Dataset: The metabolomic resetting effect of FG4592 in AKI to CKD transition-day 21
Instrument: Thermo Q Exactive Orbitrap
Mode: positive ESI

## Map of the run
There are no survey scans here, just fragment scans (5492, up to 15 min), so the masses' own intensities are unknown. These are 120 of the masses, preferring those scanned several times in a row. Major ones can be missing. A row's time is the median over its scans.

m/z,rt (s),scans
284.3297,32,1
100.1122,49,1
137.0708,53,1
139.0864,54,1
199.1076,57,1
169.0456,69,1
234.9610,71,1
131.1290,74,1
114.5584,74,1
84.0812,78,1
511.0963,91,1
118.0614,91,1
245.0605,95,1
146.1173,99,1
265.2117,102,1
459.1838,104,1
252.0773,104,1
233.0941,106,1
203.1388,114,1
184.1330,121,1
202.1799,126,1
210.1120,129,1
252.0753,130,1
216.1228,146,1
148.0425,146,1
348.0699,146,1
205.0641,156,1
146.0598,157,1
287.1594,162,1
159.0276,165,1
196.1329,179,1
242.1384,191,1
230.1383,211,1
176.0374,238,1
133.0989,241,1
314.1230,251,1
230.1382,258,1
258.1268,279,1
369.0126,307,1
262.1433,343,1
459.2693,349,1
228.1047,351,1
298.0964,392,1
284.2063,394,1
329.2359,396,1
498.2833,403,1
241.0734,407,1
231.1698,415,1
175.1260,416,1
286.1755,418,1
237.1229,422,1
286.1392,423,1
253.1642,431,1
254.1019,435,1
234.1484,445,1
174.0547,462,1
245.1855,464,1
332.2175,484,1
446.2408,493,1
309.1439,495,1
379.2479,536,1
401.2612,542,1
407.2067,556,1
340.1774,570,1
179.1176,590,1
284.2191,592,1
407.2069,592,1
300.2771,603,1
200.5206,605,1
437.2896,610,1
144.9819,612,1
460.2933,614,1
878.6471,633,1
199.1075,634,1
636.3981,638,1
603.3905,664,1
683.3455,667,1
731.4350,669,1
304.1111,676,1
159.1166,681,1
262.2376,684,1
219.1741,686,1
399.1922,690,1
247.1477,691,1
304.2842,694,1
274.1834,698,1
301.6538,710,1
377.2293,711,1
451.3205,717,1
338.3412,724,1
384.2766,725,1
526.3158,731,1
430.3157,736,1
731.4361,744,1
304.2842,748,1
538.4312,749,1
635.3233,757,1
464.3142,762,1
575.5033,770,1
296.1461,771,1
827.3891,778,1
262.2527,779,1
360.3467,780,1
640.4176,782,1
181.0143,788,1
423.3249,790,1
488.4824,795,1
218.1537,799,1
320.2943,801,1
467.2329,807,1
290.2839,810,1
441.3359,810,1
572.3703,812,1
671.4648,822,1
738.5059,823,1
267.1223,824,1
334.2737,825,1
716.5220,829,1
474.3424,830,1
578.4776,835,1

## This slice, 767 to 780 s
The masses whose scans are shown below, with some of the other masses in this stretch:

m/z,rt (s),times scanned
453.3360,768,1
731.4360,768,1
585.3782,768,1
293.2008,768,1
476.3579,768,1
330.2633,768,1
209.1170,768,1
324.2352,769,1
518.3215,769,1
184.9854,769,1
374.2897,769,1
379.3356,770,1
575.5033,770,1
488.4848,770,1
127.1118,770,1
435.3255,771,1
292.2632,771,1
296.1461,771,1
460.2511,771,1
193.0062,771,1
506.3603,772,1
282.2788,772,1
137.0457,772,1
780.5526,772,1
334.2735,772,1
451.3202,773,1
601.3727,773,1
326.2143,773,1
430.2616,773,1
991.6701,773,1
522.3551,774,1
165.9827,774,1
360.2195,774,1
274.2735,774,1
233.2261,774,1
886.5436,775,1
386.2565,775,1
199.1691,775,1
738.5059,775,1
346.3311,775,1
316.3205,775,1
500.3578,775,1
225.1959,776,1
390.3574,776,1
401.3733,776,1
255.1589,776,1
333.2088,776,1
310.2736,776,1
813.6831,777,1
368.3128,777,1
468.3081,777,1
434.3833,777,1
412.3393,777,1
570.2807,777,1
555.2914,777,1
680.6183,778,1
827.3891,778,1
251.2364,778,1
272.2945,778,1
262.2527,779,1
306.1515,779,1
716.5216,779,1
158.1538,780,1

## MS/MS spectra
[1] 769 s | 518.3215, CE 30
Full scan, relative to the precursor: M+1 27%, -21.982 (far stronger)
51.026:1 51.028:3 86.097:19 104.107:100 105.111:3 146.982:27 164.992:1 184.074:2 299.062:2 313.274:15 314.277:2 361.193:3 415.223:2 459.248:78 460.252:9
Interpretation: [M+Na]+ of LPC 16:0, C24H50NO7P; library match, given at the level the spectrum supports. Branching and the place of the chain on the backbone are not determined.
Fragment ions: 459.248: C21H41NaO7P+ (C3H9N lost); 415.223: C19H37NaO6P+; 313.274: C19H37O3+; 146.982: C2H5NaO4P+; 104.107: C5H14NO+; 86.097: C5H12N+

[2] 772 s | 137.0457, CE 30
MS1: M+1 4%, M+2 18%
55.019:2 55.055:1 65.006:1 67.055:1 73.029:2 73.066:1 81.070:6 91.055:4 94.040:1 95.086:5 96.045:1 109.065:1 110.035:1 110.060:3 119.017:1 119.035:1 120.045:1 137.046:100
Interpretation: Composition C5H5N4O+; not identified further.

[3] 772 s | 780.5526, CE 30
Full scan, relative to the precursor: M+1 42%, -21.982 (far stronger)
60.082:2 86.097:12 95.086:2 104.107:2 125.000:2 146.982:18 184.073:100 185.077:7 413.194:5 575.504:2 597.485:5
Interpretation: Likely the lipid PC 36:5 (C44H78NO8P, [M+H]+). (p = 0.82).
Fragment ions: 597.485: C32H70O7P+; 184.073: C5H15NO4P+; 86.097: C5H12N+

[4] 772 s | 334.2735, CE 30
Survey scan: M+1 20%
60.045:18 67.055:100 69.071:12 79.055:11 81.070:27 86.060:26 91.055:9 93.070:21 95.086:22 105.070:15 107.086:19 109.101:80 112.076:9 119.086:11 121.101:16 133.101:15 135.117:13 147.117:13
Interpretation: Composition C21H36NO2+; not identified further. (p = 1.00).
Fragment ions: 147.117: C11H15+; 135.117: C10H15+; 133.101: C10H13+; 121.101: C9H13+; 119.086: C9H11+; 109.101: C8H13+; 107.086: C8H11+; 105.070: C8H9+; 95.086: C7H11+; 93.070: C7H9+; 91.055: C7H7+; 81.070: C6H9+; 79.055: C6H7+; 69.071: C5H9+; 67.055: C5H7+

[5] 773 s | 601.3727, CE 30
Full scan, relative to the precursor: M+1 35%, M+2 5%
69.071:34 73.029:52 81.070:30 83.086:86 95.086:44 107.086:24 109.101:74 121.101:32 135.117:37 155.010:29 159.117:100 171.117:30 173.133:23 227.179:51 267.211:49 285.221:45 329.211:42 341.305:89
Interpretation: Ion formula probably C35H53O8+. (p = 0.72).
Fragment ions: 341.305: C21H41O3+; 329.211: C21H29O3+; 267.211: C20H27+; 227.179: C17H23+; 173.133: C13H17+; 171.117: C13H15+; 159.117: C12H15+; 135.117: C10H15+; 121.101: C9H13+; 109.101: C8H13+; 107.086: C8H11+; 95.086: C7H11+; 83.086: C6H11+; 81.070: C6H9+; 73.029: C3H5O2+; 69.071: C5H9+

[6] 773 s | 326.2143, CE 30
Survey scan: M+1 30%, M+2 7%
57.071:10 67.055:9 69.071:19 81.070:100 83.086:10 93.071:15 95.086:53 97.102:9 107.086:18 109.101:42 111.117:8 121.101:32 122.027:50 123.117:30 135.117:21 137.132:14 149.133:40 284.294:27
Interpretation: Tentatively S-farnesylcysteine, CC(C)=CCCC(C)=CCCC(C)=CCSCC(N)C(=O)O (C18H31NO2S, [M+H]+). (p = 0.70). Likely class: Prenol lipids.
Fragment ions: 149.133: C11H17+; 137.132: C10H17+; 135.117: C10H15+; 123.117: C9H15+; 122.027: C3H8NO2S+; 121.101: C9H13+; 111.117: C8H15+; 109.101: C8H13+; 107.086: C8H11+; 97.102: C7H13+; 95.086: C7H11+; 93.071: C7H9+; 83.086: C6H11+; 81.070: C6H9+; 69.071: C5H9+; 67.055: C5H7+; 57.071: C4H9+
Candidates for C18H31NO2S [M+H]+, with the chance of each: S-farnesylcysteine, CC(C)=CCCC(C)=CCCC(C)=CCSCC(N)C(=O)O (0.70); CC(C)=CCCC(C)=CCCC(C)=CCNC(CS)C(=O)O (0.08); something else (0.22)

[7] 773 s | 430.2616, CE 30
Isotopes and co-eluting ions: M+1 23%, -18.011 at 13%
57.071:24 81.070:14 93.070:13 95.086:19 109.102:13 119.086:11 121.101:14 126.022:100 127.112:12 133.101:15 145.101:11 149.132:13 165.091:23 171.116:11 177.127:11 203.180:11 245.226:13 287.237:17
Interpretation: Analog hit: FA 20:4 amide of taurine | [M+H]+ | delta +18.0106 | +H2O. That gives C22H40NO5S+. The scaffold is a hypothesis.
Fragment ions: 287.237: C20H31O+; 203.180: C15H23+; 149.132: C11H17+; 145.101: C11H13+; 133.101: C10H13+; 127.112: C8H15O+; 126.022: C2H8NO3S+; 121.101: C9H13+; 119.086: C9H11+; 109.102: C8H13+; 95.086: C7H11+; 93.070: C7H9+; 81.070: C6H9+; 57.071: C4H9+

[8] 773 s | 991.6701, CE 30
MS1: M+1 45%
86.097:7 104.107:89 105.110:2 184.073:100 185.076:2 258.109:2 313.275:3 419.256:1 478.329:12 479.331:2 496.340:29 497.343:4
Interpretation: Comes out with scan 1, and together they fit one molecule, C24H50NO7P, as [M+Na]+ there and [2M+H]+ here. That would make the ion C48H101N2O14P2+.
Fragment ions: 496.340: C24H51NO7P+; 478.329: C24H49NO6P+; 184.073: C5H15NO4P+; 104.107: C5H14NO+; 86.097: C5H12N+

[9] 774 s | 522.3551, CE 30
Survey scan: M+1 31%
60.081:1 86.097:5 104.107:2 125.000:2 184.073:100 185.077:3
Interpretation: Lipid: LPC 18:1 (C26H52NO7P, [M+H]+). Double-bond position and branching are not determined.
Fragment ions: 184.073: C5H15NO4P+; 86.097: C5H12N+

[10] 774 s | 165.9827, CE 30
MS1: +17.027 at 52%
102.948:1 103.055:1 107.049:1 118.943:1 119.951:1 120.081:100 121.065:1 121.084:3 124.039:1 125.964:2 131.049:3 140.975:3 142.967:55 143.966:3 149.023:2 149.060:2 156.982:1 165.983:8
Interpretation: Reads as chromium adduct ion (CrC4H6N2O2+). (p = 0.56)

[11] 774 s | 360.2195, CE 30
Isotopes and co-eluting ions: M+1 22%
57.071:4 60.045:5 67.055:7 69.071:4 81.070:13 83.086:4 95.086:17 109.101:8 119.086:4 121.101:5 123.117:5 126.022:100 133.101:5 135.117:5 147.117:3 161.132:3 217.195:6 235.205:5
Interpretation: C18H34NO4S+; most likely C18H33NO4S as [M+H]+. No structure assigned. (p = 0.75).
Fragment ions: 217.195: C16H25+; 135.117: C10H15+; 133.101: C10H13+; 126.022: C2H8NO3S+; 123.117: C9H15+; 121.101: C9H13+; 119.086: C9H11+; 109.101: C8H13+; 95.086: C7H11+; 81.070: C6H9+; 69.071: C5H9+; 67.055: C5H7+; 60.045: C2H6NO+

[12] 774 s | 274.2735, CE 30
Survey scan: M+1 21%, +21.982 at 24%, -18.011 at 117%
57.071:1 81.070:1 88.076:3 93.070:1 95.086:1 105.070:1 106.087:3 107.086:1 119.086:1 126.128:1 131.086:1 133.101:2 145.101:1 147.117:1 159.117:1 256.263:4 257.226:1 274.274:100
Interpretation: Composition C16H36NO2+; not identified further. (p = 1.00). Likely class: Fatty Acyls.
Fragment ions: 274.274: C16H36NO2+ precursor; 107.086: C8H11+; 95.086: C7H11+; 93.070: C7H9+; 81.070: C6H9+; 57.071: C4H9+

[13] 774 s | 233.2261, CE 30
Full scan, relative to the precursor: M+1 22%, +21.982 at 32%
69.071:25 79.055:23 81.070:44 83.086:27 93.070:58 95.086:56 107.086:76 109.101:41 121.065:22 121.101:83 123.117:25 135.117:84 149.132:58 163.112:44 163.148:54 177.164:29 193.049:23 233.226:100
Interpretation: Composition C17H29+; not identified further. (p = 1.00).
Fragment ions: 233.226: C17H29+ precursor; 177.164: C13H21+ (C4H8 lost); 163.148: C12H19+ (C5H10 lost); 149.132: C11H17+ (C6H12 lost); 135.117: C10H15+ (C7H14 lost); 123.117: C9H15+; 121.101: C9H13+; 109.101: C8H13+; 107.086: C8H11+; 95.086: C7H11+; 93.070: C7H9+; 83.086: C6H11+; 81.070: C6H9+; 79.055: C6H7+; 69.071: C5H9+

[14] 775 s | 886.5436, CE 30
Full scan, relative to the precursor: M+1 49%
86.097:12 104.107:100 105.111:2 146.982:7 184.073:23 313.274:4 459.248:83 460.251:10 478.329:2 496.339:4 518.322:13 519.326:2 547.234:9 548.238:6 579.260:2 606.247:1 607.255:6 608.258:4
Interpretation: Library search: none. Formula: undetermined. By mass alone: 104.107 C5H14NO+, 86.097 C5H12N+. Possible markers: 104.107 (choline).

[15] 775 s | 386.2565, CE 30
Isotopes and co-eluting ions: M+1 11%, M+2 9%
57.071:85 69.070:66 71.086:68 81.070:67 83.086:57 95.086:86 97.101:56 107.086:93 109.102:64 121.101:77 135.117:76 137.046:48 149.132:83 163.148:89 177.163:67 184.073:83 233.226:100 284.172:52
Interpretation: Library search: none. Formula: undetermined. By mass alone: 163.148 C12H19+, 149.132 C11H17+, 137.046 C5H5N4O+, 135.117 C10H15+, 121.101 C9H13+, 109.102 C8H13+, 107.086 C8H11+, 97.101 C7H13+, 95.086 C7H11+, 83.086 C6H11+, 81.070 C6H9+, 71.086 C5H11+, 69.070 C5H9+, 57.071 C4H9+.

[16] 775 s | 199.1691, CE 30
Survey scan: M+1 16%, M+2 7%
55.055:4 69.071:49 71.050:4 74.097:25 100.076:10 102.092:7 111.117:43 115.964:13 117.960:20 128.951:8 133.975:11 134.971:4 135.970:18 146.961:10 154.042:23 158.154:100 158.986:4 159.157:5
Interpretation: C12H23O2+; most likely C12H22O2 as [M+H]+. No structure assigned. Some main peaks are unassigned, so the spectrum may be mixed.

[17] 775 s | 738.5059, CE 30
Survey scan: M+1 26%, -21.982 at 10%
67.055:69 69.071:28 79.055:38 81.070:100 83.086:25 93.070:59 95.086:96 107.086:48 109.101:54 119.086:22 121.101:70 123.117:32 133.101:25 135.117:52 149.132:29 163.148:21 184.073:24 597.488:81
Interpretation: Composition C39H74NNaO8P+; not identified further. (p = 0.96). Likely class: Glycerophospholipids. Another ion of the same compound would help confirm this.
Fragment ions: 163.148: C12H19+; 149.132: C11H17+; 135.117: C10H15+; 133.101: C10H13+; 123.117: C9H15+; 121.101: C9H13+; 119.086: C9H11+; 109.101: C8H13+; 107.086: C8H11+; 95.086: C7H11+; 93.070: C7H9+; 83.086: C6H11+; 81.070: C6H9+; 79.055: C6H7+; 69.071: C5H9+; 67.055: C5H7+

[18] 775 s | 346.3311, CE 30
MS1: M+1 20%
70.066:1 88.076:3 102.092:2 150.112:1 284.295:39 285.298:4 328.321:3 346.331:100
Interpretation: Tentatively 2-[2-(2-hydroxyethoxy)ethyl-tetradecylamino]ethanol, CCCCCCCCCCCCCCN(CCO)CCOCCO or a related isomer (C20H43NO3, [M+H]+). (p = 0.65).
Fragment ions: 346.331: C20H44NO3+ precursor; 328.321: C20H42NO2+ (H2O lost); 284.295: C18H38NO+ (C2H6O2 lost); 102.092: C5H12NO+; 88.076: C4H10NO+

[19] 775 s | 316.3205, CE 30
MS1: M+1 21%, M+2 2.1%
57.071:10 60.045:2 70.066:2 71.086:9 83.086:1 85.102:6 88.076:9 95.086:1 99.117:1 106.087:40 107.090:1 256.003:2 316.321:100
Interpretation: Composition C19H42NO2+; not identified further. (p = 1.00).
Fragment ions: 316.321: C19H42NO2+ precursor; 85.102: C6H13+; 71.086: C5H11+; 57.071: C4H9+

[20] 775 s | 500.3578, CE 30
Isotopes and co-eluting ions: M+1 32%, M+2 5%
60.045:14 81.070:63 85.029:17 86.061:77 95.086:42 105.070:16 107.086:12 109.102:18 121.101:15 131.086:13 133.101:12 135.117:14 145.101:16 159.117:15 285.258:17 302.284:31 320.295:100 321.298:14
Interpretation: Ion formula probably C27H50NO7+. This spectrum alone may not be enough to confirm it. (p = 0.76).
Fragment ions: 320.295: C21H38NO+; 302.284: C21H36N+; 159.117: C12H15+; 145.101: C11H13+; 135.117: C10H15+; 133.101: C10H13+; 131.086: C10H11+; 121.101: C9H13+; 109.102: C8H13+; 107.086: C8H11+; 105.070: C8H9+; 95.086: C7H11+; 85.029: C4H5O2+; 81.070: C6H9+

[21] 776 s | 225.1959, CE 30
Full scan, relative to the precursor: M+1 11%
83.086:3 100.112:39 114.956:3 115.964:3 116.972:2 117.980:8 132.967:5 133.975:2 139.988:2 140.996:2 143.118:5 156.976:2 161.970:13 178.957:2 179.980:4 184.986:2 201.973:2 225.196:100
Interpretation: Tentatively Dicyclohexylurea, O=C(NC1CCCCC1)NC1CCCCC1 (C13H24N2O, [M+H]+). (p = 0.65).
Fragment ions: 225.196: C13H25N2O+ precursor; 143.118: C7H15N2O+ (C6H10 lost); 100.112: C6H14N+; 83.086: C6H11+
Candidates for C13H24N2O [M+H]+, with the chance of each: Dicyclohexylurea, O=C(NC1CCCCC1)NC1CCCCC1 (0.65); something else (0.35)

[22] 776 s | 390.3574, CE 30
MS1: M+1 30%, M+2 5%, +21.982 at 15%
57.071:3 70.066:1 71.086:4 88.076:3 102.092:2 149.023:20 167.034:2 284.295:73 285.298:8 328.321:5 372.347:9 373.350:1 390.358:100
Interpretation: Tentatively CCCCCCCCCCCCCCN(CCOCCO)CCOCCO or a related isomer (C22H47NO4, [M+H]+). (p = 0.52).
Fragment ions: 390.358: C22H48NO4+ precursor; 372.347: C22H46NO3+ (H2O lost); 328.321: C20H42NO2+ (C2H6O2 lost); 284.295: C18H38NO+; 88.076: C4H10NO+; 71.086: C5H11+

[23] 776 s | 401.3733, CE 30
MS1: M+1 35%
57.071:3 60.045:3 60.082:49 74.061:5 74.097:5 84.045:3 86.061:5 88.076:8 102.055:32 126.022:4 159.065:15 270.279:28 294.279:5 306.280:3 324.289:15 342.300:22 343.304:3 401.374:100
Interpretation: Ion formula probably C23H49N2O3+. (p = 0.81).
Fragment ions: 401.374: C23H49N2O3+ precursor; 342.300: C20H40NO3+ (C3H9N lost); 306.280: C20H36NO+; 270.279: C17H36NO+; 102.055: C4H8NO2+; 88.076: C4H10NO+; 86.061: C4H8NO+; 84.045: C4H6NO+; 74.097: C4H12N+; 74.061: C3H8NO+; 60.082: C3H10N+; 60.045: C2H6NO+; 57.071: C4H9+

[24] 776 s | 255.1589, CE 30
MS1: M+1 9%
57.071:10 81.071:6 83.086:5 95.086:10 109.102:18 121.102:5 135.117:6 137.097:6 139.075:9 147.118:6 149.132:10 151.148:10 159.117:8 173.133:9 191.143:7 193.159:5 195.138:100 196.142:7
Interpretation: C14H23O4+; most likely C14H22O4 as [M+H]+. No structure assigned. (p = 0.87).
Fragment ions: 195.138: C12H19O2+ (C2H4O2 lost); 193.159: C13H21O+ (CH2O3 lost); 191.143: C13H19O+ (CH2O2 + H2O lost); 173.133: C13H17+; 159.117: C12H15+; 151.148: C11H19+; 149.132: C11H17+; 147.118: C11H15+; 139.075: C8H11O2+; 137.097: C9H13O+; 135.117: C10H15+; 121.102: C9H13+; 109.102: C8H13+; 95.086: C7H11+; 83.086: C6H11+; 81.071: C6H9+; 57.071: C4H9+

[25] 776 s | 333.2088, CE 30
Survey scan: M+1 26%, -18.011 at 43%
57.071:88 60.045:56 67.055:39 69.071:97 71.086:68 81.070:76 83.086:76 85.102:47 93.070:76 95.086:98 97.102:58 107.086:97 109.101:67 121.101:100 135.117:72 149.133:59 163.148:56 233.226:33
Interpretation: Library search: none. Formula: undetermined. By mass alone: 163.148 C12H19+, 149.133 C11H17+, 135.117 C10H15+, 121.101 C9H13+, 109.101 C8H13+, 107.086 C8H11+, 97.102 C7H13+, 95.086 C7H11+, 93.070 C7H9+, 85.102 C6H13+, 83.086 C6H11+, 81.070 C6H9+, 71.086 C5H11+, 69.071 C5H9+, 67.055 C5H7+.

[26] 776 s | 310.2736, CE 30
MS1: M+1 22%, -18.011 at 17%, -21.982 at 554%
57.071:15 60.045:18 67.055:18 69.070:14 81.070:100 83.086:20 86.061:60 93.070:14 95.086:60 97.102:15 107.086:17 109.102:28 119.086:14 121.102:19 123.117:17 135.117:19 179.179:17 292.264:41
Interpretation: Composition C19H36NO2+; not identified further. (p = 1.00).
Fragment ions: 292.264: C19H34NO+ (H2O lost); 179.179: C13H23+; 135.117: C10H15+; 123.117: C9H15+; 121.102: C9H13+; 119.086: C9H11+; 109.102: C8H13+; 107.086: C8H11+; 97.102: C7H13+; 95.086: C7H11+; 93.070: C7H9+; 86.061: C4H8NO+; 83.086: C6H11+; 81.070: C6H9+; 69.070: C5H9+; 67.055: C5H7+; 60.045: C2H6NO+; 57.071: C4H9+

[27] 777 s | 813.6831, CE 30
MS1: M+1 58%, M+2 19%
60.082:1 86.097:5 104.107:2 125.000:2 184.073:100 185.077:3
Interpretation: Lipid: SM 42:2;O2 (C47H93N2O6P, [M+H]+). Only the total of carbons and double bonds is known.
Fragment ions: 184.073: C5H15NO4P+; 86.097: C5H12N+

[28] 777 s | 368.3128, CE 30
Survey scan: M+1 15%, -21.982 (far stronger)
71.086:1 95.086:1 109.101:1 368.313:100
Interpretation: Comes out with scan 18, and together they fit one molecule, C20H43NO3, as [M+H]+ there and [M+Na]+ here. That would make the ion C20H43NNaO3+.
Fragment ions: 368.313: C20H43NNaO3+ precursor; 109.101: C8H13+; 95.086: C7H11+; 71.086: C5H11+

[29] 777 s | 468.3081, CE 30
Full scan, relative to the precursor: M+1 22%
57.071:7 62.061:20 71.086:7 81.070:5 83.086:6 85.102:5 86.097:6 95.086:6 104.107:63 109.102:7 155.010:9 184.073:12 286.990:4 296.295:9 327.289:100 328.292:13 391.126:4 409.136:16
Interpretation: Composition C22H47NO7P+; not identified further. (p = 1.00). Likely class: Glycerophospholipids.
Fragment ions: 327.289: C20H39O3+; 296.295: C19H38NO+; 184.073: C5H15NO4P+; 155.010: C3H8O5P+; 109.102: C8H13+; 104.107: C5H14NO+; 95.086: C7H11+; 86.097: C5H12N+; 85.102: C6H13+; 83.086: C6H11+; 81.070: C6H9+; 71.086: C5H11+; 62.061: C2H8NO+; 57.071: C4H9+

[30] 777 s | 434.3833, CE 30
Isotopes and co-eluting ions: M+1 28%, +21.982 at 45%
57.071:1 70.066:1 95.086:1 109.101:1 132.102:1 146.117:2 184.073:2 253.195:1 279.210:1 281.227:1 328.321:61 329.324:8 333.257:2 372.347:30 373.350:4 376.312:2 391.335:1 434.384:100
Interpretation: C24H52NO5+; most likely C24H51NO5 as [M+H]+. No structure assigned. (p = 0.95).
Fragment ions: 434.384: C24H52NO5+ precursor; 372.347: C22H46NO3+ (C2H6O2 lost); 328.321: C20H42NO2+
Candidates for C24H51NO5 [M+H]+, with the chance of each: CCCCCCCCCCCCCCN(CCOCCO)CCOCCOCCO (in silico) (0.21); something else (0.79)

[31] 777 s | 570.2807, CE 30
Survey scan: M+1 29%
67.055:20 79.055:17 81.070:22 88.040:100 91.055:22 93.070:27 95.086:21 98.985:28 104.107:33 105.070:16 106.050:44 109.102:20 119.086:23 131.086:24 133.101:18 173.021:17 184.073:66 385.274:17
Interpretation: A weak lead: LPS 22:6, C28H44NO9P, [M+H]+. (p = 0.62).
Fragment ions: 385.274: C25H37O3+; 184.073: C5H15NO4P+; 173.021: C3H10O6P+; 133.101: C10H13+; 131.086: C10H11+; 119.086: C9H11+; 109.102: C8H13+; 106.050: C3H8NO3+; 105.070: C8H9+; 104.107: C5H14NO+; 98.985: H4O4P+; 95.086: C7H11+; 93.070: C7H9+; 91.055: C7H7+; 88.040: C3H6NO2+; 81.070: C6H9+; 79.055: C6H7+; 67.055: C5H7+

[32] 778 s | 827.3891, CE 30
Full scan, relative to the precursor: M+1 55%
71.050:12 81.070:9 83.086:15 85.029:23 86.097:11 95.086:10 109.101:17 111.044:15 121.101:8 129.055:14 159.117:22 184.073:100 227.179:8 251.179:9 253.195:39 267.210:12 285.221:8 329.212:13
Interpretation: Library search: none. Formula: undetermined. By mass alone: 159.117 C12H15+, 129.055 C6H9O3+, 121.101 C9H13+, 111.044 C6H7O2+, 109.101 C8H13+, 95.086 C7H11+, 86.097 C5H12N+, 85.029 C4H5O2+, 83.086 C6H11+, 81.070 C6H9+, 71.050 C4H7O+.

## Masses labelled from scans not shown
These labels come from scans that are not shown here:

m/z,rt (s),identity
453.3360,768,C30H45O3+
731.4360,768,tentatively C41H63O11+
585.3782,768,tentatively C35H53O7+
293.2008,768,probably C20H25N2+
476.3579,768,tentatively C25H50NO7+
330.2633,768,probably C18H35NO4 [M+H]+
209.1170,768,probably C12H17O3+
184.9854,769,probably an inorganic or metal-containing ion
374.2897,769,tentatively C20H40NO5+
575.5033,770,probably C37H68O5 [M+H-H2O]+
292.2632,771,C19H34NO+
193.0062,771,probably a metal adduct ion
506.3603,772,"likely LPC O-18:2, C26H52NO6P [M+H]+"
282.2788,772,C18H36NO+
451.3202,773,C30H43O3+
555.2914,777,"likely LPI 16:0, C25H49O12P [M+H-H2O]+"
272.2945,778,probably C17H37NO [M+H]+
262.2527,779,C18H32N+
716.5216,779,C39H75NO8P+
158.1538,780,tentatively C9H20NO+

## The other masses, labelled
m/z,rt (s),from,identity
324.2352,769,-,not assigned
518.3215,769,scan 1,"putatively LPC 16:0, C24H50NO7P [M+Na]+"
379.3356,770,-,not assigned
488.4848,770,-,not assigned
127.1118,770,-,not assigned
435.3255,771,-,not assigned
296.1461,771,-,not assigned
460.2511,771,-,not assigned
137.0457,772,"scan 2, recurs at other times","probably C5H5N4O+ (perhaps background, or a peak's tail)"
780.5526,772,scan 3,"likely PC 36:5, C44H78NO8P [M+H]+"
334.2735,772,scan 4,C21H36NO2+
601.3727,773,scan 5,tentatively C35H53O8+
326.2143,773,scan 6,"tentatively S-farnesylcysteine, C18H31NO2S [M+H]+"
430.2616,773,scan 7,C22H40NO5S+
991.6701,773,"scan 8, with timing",probably [2M+H]+ of the molecule that gives 518.3215 (putatively LPC 16:0)
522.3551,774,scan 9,"LPC 18:1, C26H52NO7P [M+H]+"
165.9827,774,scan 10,probably a chromium adduct ion
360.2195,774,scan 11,probably C18H33NO4S [M+H]+
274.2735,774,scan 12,C16H36NO2+
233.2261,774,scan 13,C17H29+
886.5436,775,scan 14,not assigned
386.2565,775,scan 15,not assigned
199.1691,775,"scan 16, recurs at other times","probably C12H22O2 [M+H]+ (the spectrum may be mixed) (perhaps background, or a peak's tail)"
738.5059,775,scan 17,probably C39H74NNaO8P+
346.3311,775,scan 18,"tentatively 2-[2-(2-hydroxyethoxy)ethyl-tetradecylamino]ethanol or an isomer, C20H43NO3 [M+H]+, usually a lab contaminant"
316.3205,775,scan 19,C19H42NO2+
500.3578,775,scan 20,tentatively C27H50NO7+
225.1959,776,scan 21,"tentatively Dicyclohexylurea, C13H24N2O [M+H]+, usually a lab contaminant"
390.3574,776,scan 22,"tentatively CCCCCCCCCCCCCCN(CCOCCO)CCOCCO or an isomer, C22H47NO4 [M+H]+, usually a lab contaminant"
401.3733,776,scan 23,tentatively C23H49N2O3+
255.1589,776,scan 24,probably C14H22O4 [M+H]+
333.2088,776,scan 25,not assigned
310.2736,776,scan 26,C19H36NO2+
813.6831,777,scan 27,"SM 42:2;O2, C47H93N2O6P [M+H]+"
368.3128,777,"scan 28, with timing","probably [M+Na]+ of the molecule that gives 346.3311 (C20H43NO3), usually a lab contaminant"
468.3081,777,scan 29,C22H47NO7P+
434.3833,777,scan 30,probably C24H51NO5 [M+H]+
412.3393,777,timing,"probably [M+Na]+ of the molecule that gives 390.3574 (tentatively CCCCCCCCCCCCCCN(CCOCCO)CCOCCO or an isomer), usually a lab contaminant"
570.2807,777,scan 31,"tentatively LPS 22:6, C28H44NO9P [M+H]+"
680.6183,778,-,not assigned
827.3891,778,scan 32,not assigned
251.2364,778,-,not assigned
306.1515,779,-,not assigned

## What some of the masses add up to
- At 769 s, 2 masses probably come from one molecule, putatively LPC 16:0 (C24H50NO7P): 518.3215 [M+Na]+ and 991.6701 [2M+H]+.
- At 775 s, 2 masses probably come from one molecule, tentatively 2-[2-(2-hydroxyethoxy)ethyl-tetradecylamino]ethanol or an isomer (C20H43NO3), usually a lab contaminant: 346.3311 [M+H]+ and 368.3128 [M+Na]+.
- At 776 s, 2 masses probably come from one molecule, tentatively CCCCCCCCCCCCCCN(CCOCCO)CCOCCO or an isomer (C22H47NO4), usually a lab contaminant: 390.3574 [M+H]+ and 412.3393 [M+Na]+.